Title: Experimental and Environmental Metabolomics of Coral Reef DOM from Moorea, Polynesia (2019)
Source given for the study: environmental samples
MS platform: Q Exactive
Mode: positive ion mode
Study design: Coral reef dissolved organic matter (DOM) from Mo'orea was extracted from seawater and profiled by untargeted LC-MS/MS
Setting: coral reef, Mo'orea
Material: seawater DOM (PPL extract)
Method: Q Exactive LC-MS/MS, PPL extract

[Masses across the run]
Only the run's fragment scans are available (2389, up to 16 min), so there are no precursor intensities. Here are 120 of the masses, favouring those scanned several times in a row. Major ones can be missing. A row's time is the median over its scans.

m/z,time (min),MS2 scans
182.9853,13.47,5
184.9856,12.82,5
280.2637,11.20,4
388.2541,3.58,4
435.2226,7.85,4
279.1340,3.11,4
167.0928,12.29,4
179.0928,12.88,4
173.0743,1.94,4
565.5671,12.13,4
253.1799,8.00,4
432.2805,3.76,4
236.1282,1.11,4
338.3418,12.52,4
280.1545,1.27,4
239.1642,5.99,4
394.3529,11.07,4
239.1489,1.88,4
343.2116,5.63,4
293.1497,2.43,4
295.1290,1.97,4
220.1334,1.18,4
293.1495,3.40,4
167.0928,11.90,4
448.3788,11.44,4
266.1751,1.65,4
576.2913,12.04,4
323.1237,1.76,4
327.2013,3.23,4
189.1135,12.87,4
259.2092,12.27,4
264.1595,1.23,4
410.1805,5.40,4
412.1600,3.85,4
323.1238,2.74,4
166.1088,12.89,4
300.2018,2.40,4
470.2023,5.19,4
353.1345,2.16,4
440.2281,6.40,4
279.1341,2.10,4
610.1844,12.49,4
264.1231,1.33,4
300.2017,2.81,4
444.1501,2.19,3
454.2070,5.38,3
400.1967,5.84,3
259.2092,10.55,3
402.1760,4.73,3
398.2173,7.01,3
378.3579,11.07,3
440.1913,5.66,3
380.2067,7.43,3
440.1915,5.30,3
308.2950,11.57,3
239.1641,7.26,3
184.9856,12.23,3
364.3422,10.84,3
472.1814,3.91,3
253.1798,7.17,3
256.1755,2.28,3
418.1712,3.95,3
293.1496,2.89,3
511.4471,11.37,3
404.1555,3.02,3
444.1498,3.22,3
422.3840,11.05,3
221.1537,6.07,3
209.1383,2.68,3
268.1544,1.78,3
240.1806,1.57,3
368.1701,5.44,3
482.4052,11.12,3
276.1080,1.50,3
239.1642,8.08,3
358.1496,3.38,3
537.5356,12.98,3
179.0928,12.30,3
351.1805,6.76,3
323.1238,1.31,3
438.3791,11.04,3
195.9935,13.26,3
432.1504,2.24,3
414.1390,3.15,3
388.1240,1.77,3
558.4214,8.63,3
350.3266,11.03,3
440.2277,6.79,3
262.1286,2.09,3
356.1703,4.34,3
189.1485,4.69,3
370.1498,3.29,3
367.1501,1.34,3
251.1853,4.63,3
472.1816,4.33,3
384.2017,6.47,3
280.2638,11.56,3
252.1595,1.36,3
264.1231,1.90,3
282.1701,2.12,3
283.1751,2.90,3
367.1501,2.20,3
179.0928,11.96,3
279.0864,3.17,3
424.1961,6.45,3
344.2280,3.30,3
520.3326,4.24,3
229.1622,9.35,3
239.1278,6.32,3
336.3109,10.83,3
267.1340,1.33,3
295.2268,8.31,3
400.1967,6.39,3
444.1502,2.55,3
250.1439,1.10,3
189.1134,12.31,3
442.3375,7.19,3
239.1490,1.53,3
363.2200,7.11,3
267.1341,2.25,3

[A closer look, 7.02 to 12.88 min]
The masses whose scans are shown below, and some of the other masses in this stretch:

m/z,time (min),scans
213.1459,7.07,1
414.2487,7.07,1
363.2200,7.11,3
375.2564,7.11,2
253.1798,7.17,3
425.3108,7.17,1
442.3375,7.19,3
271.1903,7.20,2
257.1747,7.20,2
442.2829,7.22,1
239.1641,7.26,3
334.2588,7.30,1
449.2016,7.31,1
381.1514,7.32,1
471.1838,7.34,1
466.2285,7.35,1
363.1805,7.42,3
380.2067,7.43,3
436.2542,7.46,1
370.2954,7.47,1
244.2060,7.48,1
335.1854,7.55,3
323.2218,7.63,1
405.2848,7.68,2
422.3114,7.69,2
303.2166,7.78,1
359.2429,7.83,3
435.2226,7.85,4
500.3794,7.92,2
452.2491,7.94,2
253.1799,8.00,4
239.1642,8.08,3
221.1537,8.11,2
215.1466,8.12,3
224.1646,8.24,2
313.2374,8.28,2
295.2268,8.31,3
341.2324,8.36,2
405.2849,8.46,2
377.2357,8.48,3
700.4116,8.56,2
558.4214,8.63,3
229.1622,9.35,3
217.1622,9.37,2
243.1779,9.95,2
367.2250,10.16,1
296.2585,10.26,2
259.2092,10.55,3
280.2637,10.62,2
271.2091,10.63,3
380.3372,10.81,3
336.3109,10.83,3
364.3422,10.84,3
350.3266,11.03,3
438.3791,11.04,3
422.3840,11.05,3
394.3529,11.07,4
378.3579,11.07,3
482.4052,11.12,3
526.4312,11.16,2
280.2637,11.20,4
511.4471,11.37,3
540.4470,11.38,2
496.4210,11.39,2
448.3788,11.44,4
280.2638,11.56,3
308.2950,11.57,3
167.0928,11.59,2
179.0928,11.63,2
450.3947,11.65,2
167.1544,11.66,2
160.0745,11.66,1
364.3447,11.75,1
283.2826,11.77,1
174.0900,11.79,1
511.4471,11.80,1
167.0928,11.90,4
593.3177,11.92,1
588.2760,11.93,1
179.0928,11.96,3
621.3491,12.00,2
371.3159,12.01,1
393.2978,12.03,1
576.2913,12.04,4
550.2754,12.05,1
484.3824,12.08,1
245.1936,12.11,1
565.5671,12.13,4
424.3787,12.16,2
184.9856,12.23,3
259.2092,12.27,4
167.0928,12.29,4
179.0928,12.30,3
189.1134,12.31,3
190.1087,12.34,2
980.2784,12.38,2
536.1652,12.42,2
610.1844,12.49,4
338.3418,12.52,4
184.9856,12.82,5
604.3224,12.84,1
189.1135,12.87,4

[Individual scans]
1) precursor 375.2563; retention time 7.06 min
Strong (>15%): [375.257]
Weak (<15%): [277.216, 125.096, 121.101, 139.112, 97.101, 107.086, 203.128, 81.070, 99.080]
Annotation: Ranked ion formulas (unconfirmed): C20H39O4S+, score 0.50. Top candidate: [M+H]+ of C20H38O4S. Assuming C20H39O4S+: assigned ions: 277.216 C18H29O2+, 203.128 C10H19O4+, 139.112 C9H15O+, 125.096 C8H13O+, 121.101 C9H13+, 107.086 C8H11+, 99.080 C6H11O+, 97.101 C7H13+, 81.070 C6H9+.

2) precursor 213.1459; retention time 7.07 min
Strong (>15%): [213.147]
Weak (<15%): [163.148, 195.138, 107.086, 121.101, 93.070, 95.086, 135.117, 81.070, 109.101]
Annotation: Ion formula probably C10H22NaO3+. Another ion of the same compound would help confirm this.

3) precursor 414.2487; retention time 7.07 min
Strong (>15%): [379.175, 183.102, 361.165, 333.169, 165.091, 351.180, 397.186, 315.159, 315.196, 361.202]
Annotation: C21H36NO7+; most likely C21H32O7 as [M+NH4]+. No structure assigned.
Fragment ions: 165.091 C10H13O2+ | 183.102 C10H15O3+ | 315.159 C19H23O4+ | 315.196 C20H27O3+ | 333.169 C19H25O5+ | 351.180 C19H27O6+ | 361.202 C21H29O5+ (loss of 2 H2O + NH3)

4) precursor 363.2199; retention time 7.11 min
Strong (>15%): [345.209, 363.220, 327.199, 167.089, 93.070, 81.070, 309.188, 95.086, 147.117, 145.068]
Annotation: Ion formula probably C18H35O5S+.
Fragment ions: 81.070 C6H9+ | 93.070 C7H9+ | 95.086 C7H11+ | 145.068 C7H13OS+ | 147.117 C11H15+ | 167.089 C10H15S+ | 309.188 C18H29O2S+ (loss of 3 H2O) | 327.199 C18H31O3S+ (loss of 2 H2O) | 345.209 C18H33O4S+ (loss of H2O) | 363.220 precursor

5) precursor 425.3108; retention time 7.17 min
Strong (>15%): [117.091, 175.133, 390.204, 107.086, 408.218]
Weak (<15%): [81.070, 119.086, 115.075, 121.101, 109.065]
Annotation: Likely PPG (7), CC(O)COC(C)COC(C)COC(C)COC(C)COC(C)COC(C)CO or a close isomer (C21H44O8, [M+H]+). Likely class: Organooxygen compounds.
Chance of each structure for C21H44O8 [M+H]+: PPG (7), CC(O)COC(C)COC(C)COC(C)COC(C)COC(C)COC(C)CO, p=0.33 | something else, p=0.67
Fragment ions: 81.070 C6H9+ | 107.086 C8H11+ | 109.065 C7H9O+ | 115.075 C6H11O2+ | 117.091 C6H13O2+ | 119.086 C9H11+ | 121.101 C9H13+ | 175.133 C9H19O3+

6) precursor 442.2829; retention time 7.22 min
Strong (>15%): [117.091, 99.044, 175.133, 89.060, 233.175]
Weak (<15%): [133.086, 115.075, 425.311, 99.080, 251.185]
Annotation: Low-mass fragments fit 133.086 C6H13O3+, 117.091 C6H13O2+, 115.075 C6H11O2+, 99.080 C6H11O+, 99.044 C5H7O2+, 89.060 C4H9O2+. Ranked ion formulas (unconfirmed): C20H44NO7S+, score 0.08.

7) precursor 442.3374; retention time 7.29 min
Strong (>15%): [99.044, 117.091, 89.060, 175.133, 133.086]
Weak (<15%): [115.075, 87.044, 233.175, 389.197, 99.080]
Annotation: Comes out with scan 5, and together they fit one molecule, C21H44O8, as [M+H]+ there and [M+NH4]+ here. [M+NH4]+ of C21H44O8; a weak lead is PPG (7), CC(O)COC(C)COC(C)COC(C)COC(C)COC(C)COC(C)CO or something close to it.
Fragment ions: 87.044 C4H7O2+ | 89.060 C4H9O2+ | 99.044 C5H7O2+ | 99.080 C6H11O+ | 115.075 C6H11O2+ | 117.091 C6H13O2+ | 133.086 C6H13O3+ | 175.133 C9H19O3+ | 233.175 C12H25O4+

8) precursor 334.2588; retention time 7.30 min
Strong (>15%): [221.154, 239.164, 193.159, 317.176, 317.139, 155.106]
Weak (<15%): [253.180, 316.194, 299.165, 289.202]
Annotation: C17H36NO5+; most likely C17H32O5 as [M+NH4]+. No structure assigned.
Fragment ions: 155.106 C9H15O2+ | 221.154 C14H21O2+ | 239.164 C14H23O3+ | 253.180 C15H25O3+ | 289.202 C15H29O5+ (loss of C2H7N)

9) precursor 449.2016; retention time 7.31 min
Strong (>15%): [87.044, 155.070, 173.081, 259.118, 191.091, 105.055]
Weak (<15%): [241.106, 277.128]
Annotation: Tentatively CC(O)CC(=O)OC(C)CC(=O)OC(C)CC(=O)OC(C)CC(=O)OC(C)CC(=O)O (C20H32O11, [M+H]+). Likely class: Carboxylic acids and derivatives.
Chance of each structure: CC(O)CC(=O)OC(C)CC(=O)OC(C)CC(=O)OC(C)CC(=O)OC(C)CC(=O)O as [M+H]+, p=0.51 | CC(O)CC(=O)OC(C)CC(=O)OCC(OC(=O)CC(C)OC(=O)CC(C)O)C(O)CO as [M+H-H2O]+, p=0.06 | CC(O)CC(=O)OC(C)CC(=O)OCC(O)C(O)COC(=O)CC(C)OC(=O)CC(C)O as [M+H-H2O]+, p=0.05 | CC(O)CC(=O)OC(C)CC(=O)OC(CO)C(CO)OC(=O)CC(C)OC(=O)CC(C)O as [M+H-H2O]+, p=0.05 | CC(O)CC(=O)OCC(OC(=O)CC(C)O)C(COC(=O)CC(C)O)OC(=O)CC(C)O as [M+H-H2O]+, p=0.04 | something else, p=0.29
Fragment ions: 87.044 C4H7O2+ | 105.055 C4H9O3+ | 155.070 C8H11O3+ | 173.081 C8H13O4+ | 191.091 C8H15O5+ | 241.106 C12H17O5+ | 259.118 C12H19O6+ | 277.128 C12H21O7+

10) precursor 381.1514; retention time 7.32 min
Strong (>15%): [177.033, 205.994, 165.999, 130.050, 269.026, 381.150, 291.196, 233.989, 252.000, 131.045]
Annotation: Ion formula probably C15H29N2O5S2+.
Fragment ions: 130.050 C5H8NO3+ | 131.045 C4H7N2O3+ | 165.999 C4H8NO2S2+ | 205.994 C6H8NO3S2+ | 252.000 C7H10NO5S2+ | 269.026 C7H13N2O5S2+ | 381.150 precursor

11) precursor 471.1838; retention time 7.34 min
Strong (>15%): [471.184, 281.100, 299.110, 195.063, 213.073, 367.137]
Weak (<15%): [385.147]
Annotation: Elutes with scan 9, and the two masses fit one molecule, C20H32O11, as [M+H]+ there and [M+Na]+ here. Likely CC(O)CC(=O)OC(C)CC(=O)OC(C)CC(=O)OC(C)CC(=O)OC(C)CC(=O)O (C20H32O11, [M+Na]+).
Chance of each structure for C20H32O11 [M+Na]+: CC(O)CC(=O)OC(C)CC(=O)OC(C)CC(=O)OC(C)CC(=O)OC(C)CC(=O)O, p=0.78 | something else, p=0.22
Fragment ions: 195.063 C8H12NaO4+ | 213.073 C8H14NaO5+ | 281.100 C12H18NaO6+ | 299.110 C12H20NaO7+ | 367.137 C16H24NaO8+ | 385.147 C16H26NaO9+ (loss of C4H6O2) | 471.184 precursor

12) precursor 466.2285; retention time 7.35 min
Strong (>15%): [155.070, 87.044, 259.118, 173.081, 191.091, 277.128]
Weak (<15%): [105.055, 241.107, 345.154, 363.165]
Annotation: Elutes with scan 11, and together they fit one molecule, C20H32O11, as [M+Na]+ there and [M+NH4]+ here. Likely CC(O)CC(=O)OC(C)CC(=O)OC(C)CC(=O)OC(C)CC(=O)OC(C)CC(=O)O (C20H32O11, [M+NH4]+). Likely class: Carboxylic acids and derivatives.
Chance of each structure for C20H32O11 [M+NH4]+: CC(O)CC(=O)OC(C)CC(=O)OC(C)CC(=O)OC(C)CC(=O)OC(C)CC(=O)O, p=0.74 | something else, p=0.26
Fragment ions: 87.044 C4H7O2+ | 105.055 C4H9O3+ | 155.070 C8H11O3+ | 173.081 C8H13O4+ | 191.091 C8H15O5+ | 241.107 C12H17O5+ | 259.118 C12H19O6+ | 277.128 C12H21O7+ | 345.154 C16H25O8+ | 363.165 C16H27O9+

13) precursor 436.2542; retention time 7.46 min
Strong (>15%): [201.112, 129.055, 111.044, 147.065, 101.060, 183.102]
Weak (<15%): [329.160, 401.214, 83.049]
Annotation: Tentatively (AA-BD)2 linear, O=C(O)CCCCC(=O)OCCCCOC(=O)CCCCC(=O)OCCCCO (C20H34O9, [M+NH4]+).
Chance of each structure for C20H34O9 [M+NH4]+: (AA-BD)2 linear, O=C(O)CCCCC(=O)OCCCCOC(=O)CCCCC(=O)OCCCCO, p=0.63 | something else, p=0.37
Fragment ions: 83.049 C5H7O+ | 101.060 C5H9O2+ | 111.044 C6H7O2+ | 129.055 C6H9O3+ | 147.065 C6H11O4+ | 183.102 C10H15O3+ | 201.112 C10H17O4+

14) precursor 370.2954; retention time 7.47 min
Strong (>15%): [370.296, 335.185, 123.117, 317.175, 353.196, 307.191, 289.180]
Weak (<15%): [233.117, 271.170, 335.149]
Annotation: Ion formula probably C21H40NO4+. Some main peaks are unassigned, so the spectrum may be mixed.

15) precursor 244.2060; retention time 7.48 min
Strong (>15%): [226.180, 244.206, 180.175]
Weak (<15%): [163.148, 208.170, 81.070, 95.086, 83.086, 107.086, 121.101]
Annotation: Ion formula C17H26N+; adduct and structure open. This scan alone may not settle the call.

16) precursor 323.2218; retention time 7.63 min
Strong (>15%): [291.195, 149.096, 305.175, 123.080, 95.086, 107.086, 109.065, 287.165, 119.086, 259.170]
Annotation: C19H31O4+; most likely C19H30O4 as [M+H]+. No structure assigned.
Fragment ions: 95.086 C7H11+ | 107.086 C8H11+ | 109.065 C7H9O+ | 119.086 C9H11+ | 123.080 C8H11O+ | 149.096 C10H13O+ | 259.170 C17H23O2+ | 291.195 C18H27O3+ (loss of CH4O)

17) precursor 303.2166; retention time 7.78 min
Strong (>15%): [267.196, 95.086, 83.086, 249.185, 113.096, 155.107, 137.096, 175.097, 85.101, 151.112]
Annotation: C16H31O5+; most likely C16H30O5 as [M+H]+. No structure assigned.
Fragment ions: 83.086 C6H11+ | 85.101 C6H13+ | 95.086 C7H11+ | 113.096 C7H13O+ | 137.096 C9H13O+ | 151.112 C10H15O+ | 155.107 C9H15O2+ | 175.097 C8H15O4+ | 249.185 C16H25O2+ (loss of 3 H2O) | 267.196 C16H27O3+ (loss of 2 H2O)

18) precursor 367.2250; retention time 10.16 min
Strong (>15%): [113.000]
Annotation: Ion formula probably C17H36O6P+.
Fragment ions: 113.000 CH6O4P+

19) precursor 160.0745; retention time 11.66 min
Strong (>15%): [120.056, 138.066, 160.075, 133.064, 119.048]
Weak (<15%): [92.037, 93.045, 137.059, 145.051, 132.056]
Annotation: Precursor loses HCN to 133.064. Low-mass fragments fit 145.051 C7H5N4+, 132.056 C7H6N3+, 120.056 C6H6N3+, 93.045 C5H5N2+.

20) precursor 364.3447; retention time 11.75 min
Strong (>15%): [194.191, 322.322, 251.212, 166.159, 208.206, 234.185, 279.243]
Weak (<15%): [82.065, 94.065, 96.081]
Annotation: Low-mass fragments fit 96.081 C6H10N+, 94.065 C6H8N+, 82.065 C5H8N+.

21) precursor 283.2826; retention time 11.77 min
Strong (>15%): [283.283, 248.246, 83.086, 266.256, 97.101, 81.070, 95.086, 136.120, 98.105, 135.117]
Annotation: Ion formula C18H36NO+; adduct and structure open. The selected precursor is its M+1 isotope peak.

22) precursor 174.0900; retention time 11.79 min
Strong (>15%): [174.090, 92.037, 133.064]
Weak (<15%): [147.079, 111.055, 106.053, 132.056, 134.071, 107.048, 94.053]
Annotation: Precursor loses HCN to 147.079. Low-mass fragments fit 134.071 C7H8N3+, 132.056 C7H6N3+.

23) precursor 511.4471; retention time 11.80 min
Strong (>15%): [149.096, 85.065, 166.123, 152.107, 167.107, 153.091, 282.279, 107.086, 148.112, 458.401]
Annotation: Ion formula probably C30H59N2O4+.
Fragment ions: 85.065 C5H9O+ | 107.086 C8H11+ | 148.112 C10H14N+ | 149.096 C10H13O+ | 152.107 C9H14NO+ | 153.091 C9H13O2+ | 166.123 C10H16NO+ | 167.107 C10H15O2+ | 282.279 C18H36NO+

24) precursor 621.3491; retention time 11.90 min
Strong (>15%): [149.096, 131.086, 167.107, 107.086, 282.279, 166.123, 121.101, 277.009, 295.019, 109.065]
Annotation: Low-mass fragments fit 167.107 C10H15O2+, 166.123 C10H16NO+, 149.096 C10H13O+, 131.086 C10H11+, 121.101 C9H13+, 109.065 C7H9O+, 107.086 C8H11+. Ranked ion formulas (unconfirmed): C31H49N4O9+, score 0.25.

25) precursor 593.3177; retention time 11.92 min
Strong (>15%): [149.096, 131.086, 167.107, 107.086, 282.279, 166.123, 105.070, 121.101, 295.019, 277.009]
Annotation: Low-mass fragments fit 167.107 C10H15O2+, 166.123 C10H16NO+, 149.096 C10H13O+, 131.086 C10H11+, 121.101 C9H13+, 107.086 C8H11+, 105.070 C8H9+. Ranked ion formulas (unconfirmed): C29H45N4O9+, score 0.23.

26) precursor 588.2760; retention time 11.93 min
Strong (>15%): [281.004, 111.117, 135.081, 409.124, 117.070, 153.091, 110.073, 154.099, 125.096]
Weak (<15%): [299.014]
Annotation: Low-mass fragments fit 153.091 C9H13O2+, 135.081 C9H11O+, 125.096 C8H13O+, 117.070 C9H9+, 111.117 C8H15+.

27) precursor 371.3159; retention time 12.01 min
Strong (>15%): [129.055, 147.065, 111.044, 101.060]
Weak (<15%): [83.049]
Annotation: Di(2-ethylhexyl) adipate, C22H42O4, [M+H]+, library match (level 2). SMILES CCCCC(CC)COC(=O)CCCCC(=O)OCC(CC)CCCC Isomers are not excluded.
Fragment ions: 83.049 C5H7O+ | 101.060 C5H9O2+ | 111.044 C6H7O2+ | 129.055 C6H9O3+ | 147.065 C6H11O4+

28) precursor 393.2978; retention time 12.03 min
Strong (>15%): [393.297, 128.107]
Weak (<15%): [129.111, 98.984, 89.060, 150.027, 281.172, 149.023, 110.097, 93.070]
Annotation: Elutes with scan 27, and the two masses fit one molecule, C22H42O4, as [M+H]+ there and [M+Na]+ here. So this ion is probably C22H42NaO4+.

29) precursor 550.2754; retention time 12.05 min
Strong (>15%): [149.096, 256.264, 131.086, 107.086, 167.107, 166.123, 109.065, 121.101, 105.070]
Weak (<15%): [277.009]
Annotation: Low-mass fragments fit 166.123 C10H16NO+, 149.096 C10H13O+, 131.086 C10H11+, 121.101 C9H13+, 109.065 C7H9O+, 107.086 C8H11+, 105.070 C8H9+. Ranked ion formulas (unconfirmed): C23H46NNaO10P+, score 0.25; C29H45NO5PS+, score 0.12.

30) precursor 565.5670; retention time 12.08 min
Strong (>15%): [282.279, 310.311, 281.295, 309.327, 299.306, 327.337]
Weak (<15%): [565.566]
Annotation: Likely N-[2-(hexadecanoylamino)ethyl]octadecanamide, CCCCCCCCCCCCCCCCCC(=O)NCCNC(=O)CCCCCCCCCCCCCCC or a close isomer (C36H72N2O2, [M+H]+). Likely class: Fatty Acyls.
Fragment ions: 281.295 C18H37N2+ | 282.279 C18H36NO+ | 299.306 C18H39N2O+ | 309.327 C20H41N2+ | 310.311 C20H40NO+ | 327.337 C20H43N2O+ | 565.566 precursor

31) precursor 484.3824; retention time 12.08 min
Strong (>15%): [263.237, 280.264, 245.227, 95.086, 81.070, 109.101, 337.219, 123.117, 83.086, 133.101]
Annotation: Ranked ion formulas (unconfirmed): C28H54NO3S+, score 0.55. Top candidate: [M+H]+ of C28H53NO3S. Assuming C28H54NO3S+: fragment formulas: 280.264 C18H34NO+, 263.237 C18H31O+, 245.227 C18H29+, 133.101 C10H13+, 123.117 C9H15+, 109.101 C8H13+, 95.086 C7H11+, 83.086 C6H11+, 81.070 C6H9+.

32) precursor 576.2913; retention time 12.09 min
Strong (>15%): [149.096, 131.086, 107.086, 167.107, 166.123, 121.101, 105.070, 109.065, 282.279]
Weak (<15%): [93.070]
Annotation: Low-mass fragments fit 167.107 C10H15O2+, 166.123 C10H16NO+, 149.096 C10H13O+, 131.086 C10H11+, 121.101 C9H13+, 109.065 C7H9O+, 107.086 C8H11+, 105.070 C8H9+, 93.070 C7H9+. Ranked ion formulas (unconfirmed): C29H42N3O9+, score 0.36.

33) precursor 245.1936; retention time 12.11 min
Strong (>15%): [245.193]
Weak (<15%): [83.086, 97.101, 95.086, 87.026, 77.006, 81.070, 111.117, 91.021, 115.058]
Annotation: C14H29OS+; most likely C14H28OS as [M+H]+. No structure assigned.
Fragment ions: 77.006 C2H5OS+ | 81.070 C6H9+ | 83.086 C6H11+ | 87.026 C4H7S+ | 91.021 C3H7OS+ | 95.086 C7H11+ | 97.101 C7H13+ | 111.117 C8H15+ | 115.058 C6H11S+ | 245.193 precursor

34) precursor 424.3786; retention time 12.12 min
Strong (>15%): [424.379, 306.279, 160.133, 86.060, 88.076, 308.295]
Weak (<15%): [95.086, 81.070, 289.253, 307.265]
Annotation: C26H50NO3+; most likely C26H49NO3 as [M+H]+. No structure assigned.
Fragment ions: 81.070 C6H9+ | 86.060 C4H8NO+ | 88.076 C4H10NO+ | 95.086 C7H11+ | 160.133 C8H18NO2+ | 306.279 C20H36NO+ | 308.295 C20H38NO+ | 424.379 precursor

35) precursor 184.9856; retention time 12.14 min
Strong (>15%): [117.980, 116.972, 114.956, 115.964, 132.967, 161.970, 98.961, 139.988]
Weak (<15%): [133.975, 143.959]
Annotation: Reads as inorganic or metal-containing ion.

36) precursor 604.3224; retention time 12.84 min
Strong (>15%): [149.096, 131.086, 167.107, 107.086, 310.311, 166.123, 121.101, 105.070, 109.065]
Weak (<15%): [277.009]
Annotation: Low-mass fragments fit 167.107 C10H15O2+, 166.123 C10H16NO+, 149.096 C10H13O+, 131.086 C10H11+, 121.101 C9H13+, 109.065 C7H9O+, 107.086 C8H11+, 105.070 C8H9+. Ranked ion formulas (unconfirmed): C31H46N3O9+, score 0.24.

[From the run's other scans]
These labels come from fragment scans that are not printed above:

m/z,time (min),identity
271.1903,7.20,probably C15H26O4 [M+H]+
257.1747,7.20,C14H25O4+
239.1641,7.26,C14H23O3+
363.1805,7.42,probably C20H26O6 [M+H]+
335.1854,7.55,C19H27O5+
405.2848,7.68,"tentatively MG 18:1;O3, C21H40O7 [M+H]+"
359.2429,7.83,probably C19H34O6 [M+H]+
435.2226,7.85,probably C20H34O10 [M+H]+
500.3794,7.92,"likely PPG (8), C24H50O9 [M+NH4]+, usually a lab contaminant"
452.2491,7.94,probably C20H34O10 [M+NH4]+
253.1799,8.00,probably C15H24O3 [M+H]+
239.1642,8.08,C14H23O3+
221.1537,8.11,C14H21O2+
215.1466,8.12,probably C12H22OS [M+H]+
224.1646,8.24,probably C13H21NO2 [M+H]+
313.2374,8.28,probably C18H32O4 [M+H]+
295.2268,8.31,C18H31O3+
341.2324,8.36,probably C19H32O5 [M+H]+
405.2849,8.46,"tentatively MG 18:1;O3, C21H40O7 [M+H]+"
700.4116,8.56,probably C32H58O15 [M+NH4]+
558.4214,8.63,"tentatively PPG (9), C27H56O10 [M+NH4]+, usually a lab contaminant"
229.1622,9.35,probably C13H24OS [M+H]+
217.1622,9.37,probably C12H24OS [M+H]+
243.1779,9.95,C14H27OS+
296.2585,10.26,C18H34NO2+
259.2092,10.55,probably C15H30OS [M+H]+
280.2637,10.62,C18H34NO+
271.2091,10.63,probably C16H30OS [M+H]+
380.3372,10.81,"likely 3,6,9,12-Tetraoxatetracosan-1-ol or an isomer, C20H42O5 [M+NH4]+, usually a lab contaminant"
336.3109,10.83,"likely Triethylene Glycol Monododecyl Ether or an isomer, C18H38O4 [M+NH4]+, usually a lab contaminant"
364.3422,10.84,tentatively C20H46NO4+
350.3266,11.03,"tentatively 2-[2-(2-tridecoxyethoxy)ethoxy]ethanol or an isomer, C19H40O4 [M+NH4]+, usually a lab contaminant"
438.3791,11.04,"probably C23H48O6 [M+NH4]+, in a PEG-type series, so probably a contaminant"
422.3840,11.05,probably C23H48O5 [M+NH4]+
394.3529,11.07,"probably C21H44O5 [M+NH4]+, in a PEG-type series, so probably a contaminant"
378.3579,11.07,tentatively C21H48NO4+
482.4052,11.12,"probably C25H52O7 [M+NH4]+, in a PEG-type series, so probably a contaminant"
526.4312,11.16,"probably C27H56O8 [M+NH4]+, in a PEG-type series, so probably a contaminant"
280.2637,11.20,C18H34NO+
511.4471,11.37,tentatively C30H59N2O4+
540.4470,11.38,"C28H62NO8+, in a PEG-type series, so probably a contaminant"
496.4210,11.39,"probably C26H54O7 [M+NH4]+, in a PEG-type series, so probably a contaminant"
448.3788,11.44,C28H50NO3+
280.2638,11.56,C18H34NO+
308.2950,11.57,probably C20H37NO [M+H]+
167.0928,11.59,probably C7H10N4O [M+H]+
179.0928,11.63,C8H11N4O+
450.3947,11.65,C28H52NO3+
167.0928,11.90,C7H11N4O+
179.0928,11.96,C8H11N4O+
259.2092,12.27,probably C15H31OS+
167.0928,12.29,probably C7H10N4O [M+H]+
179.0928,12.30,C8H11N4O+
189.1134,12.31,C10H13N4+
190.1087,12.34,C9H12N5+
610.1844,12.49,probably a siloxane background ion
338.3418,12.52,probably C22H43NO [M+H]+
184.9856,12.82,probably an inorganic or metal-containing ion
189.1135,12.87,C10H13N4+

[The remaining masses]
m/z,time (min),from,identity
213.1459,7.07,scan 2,tentatively C10H22NaO3+
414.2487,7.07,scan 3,probably C21H32O7 [M+NH4]+
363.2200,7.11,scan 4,tentatively C18H35O5S+
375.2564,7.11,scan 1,unassigned
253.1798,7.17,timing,probably [M+H-H2O]+ of the molecule that gives 271.1903 (C15H26O4)
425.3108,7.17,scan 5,"likely PPG (7) or an isomer, C21H44O8 [M+H]+, usually a lab contaminant"
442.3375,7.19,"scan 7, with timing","probably [M+NH4]+ of the molecule that gives 425.3108 (likely PPG (7) or an isomer), usually a lab contaminant"
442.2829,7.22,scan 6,unassigned
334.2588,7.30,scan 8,probably C17H32O5 [M+NH4]+
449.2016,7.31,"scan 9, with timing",probably [M+H]+ of the molecule that gives 466.2285 (C20H32O11)
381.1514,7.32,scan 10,tentatively C15H29N2O5S2+
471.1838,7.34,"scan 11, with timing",probably [M+Na]+ of the molecule that gives 466.2285 (C20H32O11)
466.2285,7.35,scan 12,"likely CC(O)CC(=O)OC(C)CC(=O)OC(C)CC(=O)OC(C)CC(=O)OC(C)CC(=O)O, C20H32O11 [M+NH4]+"
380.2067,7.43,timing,probably [M+NH4]+ of the molecule that gives 363.1805 (C20H26O6)
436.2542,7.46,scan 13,"tentatively (AA-BD)2 linear, C20H34O9 [M+NH4]+, usually a lab contaminant"
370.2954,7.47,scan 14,tentatively C21H40NO4+ (the spectrum may be mixed)
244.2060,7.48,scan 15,probably C17H26N+
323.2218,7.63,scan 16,probably C19H30O4 [M+H]+
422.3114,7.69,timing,probably [M+NH4]+ of the molecule that gives 405.2848 (tentatively MG 18:1;O3)
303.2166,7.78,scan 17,probably C16H30O5 [M+H]+
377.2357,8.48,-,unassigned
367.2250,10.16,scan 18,tentatively C17H36O6P+
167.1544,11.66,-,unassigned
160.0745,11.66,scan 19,unassigned
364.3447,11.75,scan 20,unassigned
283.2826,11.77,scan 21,perhaps an isotope peak of C18H36NO+
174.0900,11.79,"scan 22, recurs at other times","unassigned (perhaps background, or a peak's tail)"
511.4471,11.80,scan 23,tentatively C30H59N2O4+
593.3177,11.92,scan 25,unassigned
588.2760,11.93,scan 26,unassigned
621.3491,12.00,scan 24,unassigned
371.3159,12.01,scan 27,"putatively Di(2-ethylhexyl) adipate, C22H42O4 [M+H]+, usually a lab contaminant"
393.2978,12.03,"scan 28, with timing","probably [M+Na]+ of the molecule that gives 371.3159 (putatively Di(2-ethylhexyl) adipate), usually a lab contaminant"
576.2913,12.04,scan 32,unassigned
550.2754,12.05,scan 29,unassigned
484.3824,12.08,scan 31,unassigned
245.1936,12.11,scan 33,probably C14H28OS [M+H]+
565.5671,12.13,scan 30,"likely N-[2-(hexadecanoylamino)ethyl]octadecanamide or an isomer, C36H72N2O2 [M+H]+, usually a lab contaminant"
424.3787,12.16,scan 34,probably C26H49NO3 [M+H]+
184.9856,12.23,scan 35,probably an inorganic or metal-containing ion
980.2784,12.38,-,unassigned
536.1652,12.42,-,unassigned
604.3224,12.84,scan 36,unassigned

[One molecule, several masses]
- At 7.17 min, 2 masses probably come from one molecule, likely PPG (7) or an isomer (C21H44O8), usually a lab contaminant: 425.3108 [M+H]+ and 442.3375 [M+NH4]+.
- At 7.20 min, 2 masses probably come from one molecule, C15H26O4: 271.1903 [M+H]+ and 253.1798 [M+H-H2O]+.
- At 7.35 min, 3 masses probably come from one molecule, likely CC(O)CC(=O)OC(C)CC(=O)OC(C)CC(=O)OC(C)CC(=O)OC(C)CC(=O)O (C20H32O11): 466.2285 [M+NH4]+, 449.2016 [M+H]+ and 471.1838 [M+Na]+.
- At 7.42 min, 2 masses probably come from one molecule, C20H26O6: 363.1805 [M+H]+ and 380.2067 [M+NH4]+.
- At 7.68 min, 2 masses probably come from one molecule, tentatively MG 18:1;O3 (C21H40O7): 405.2848 [M+H]+ and 422.3114 [M+NH4]+.
- At 12.01 min, 2 masses probably come from one molecule, putatively Di(2-ethylhexyl) adipate (C22H42O4), usually a lab contaminant: 371.3159 [M+H]+ and 393.2978 [M+Na]+.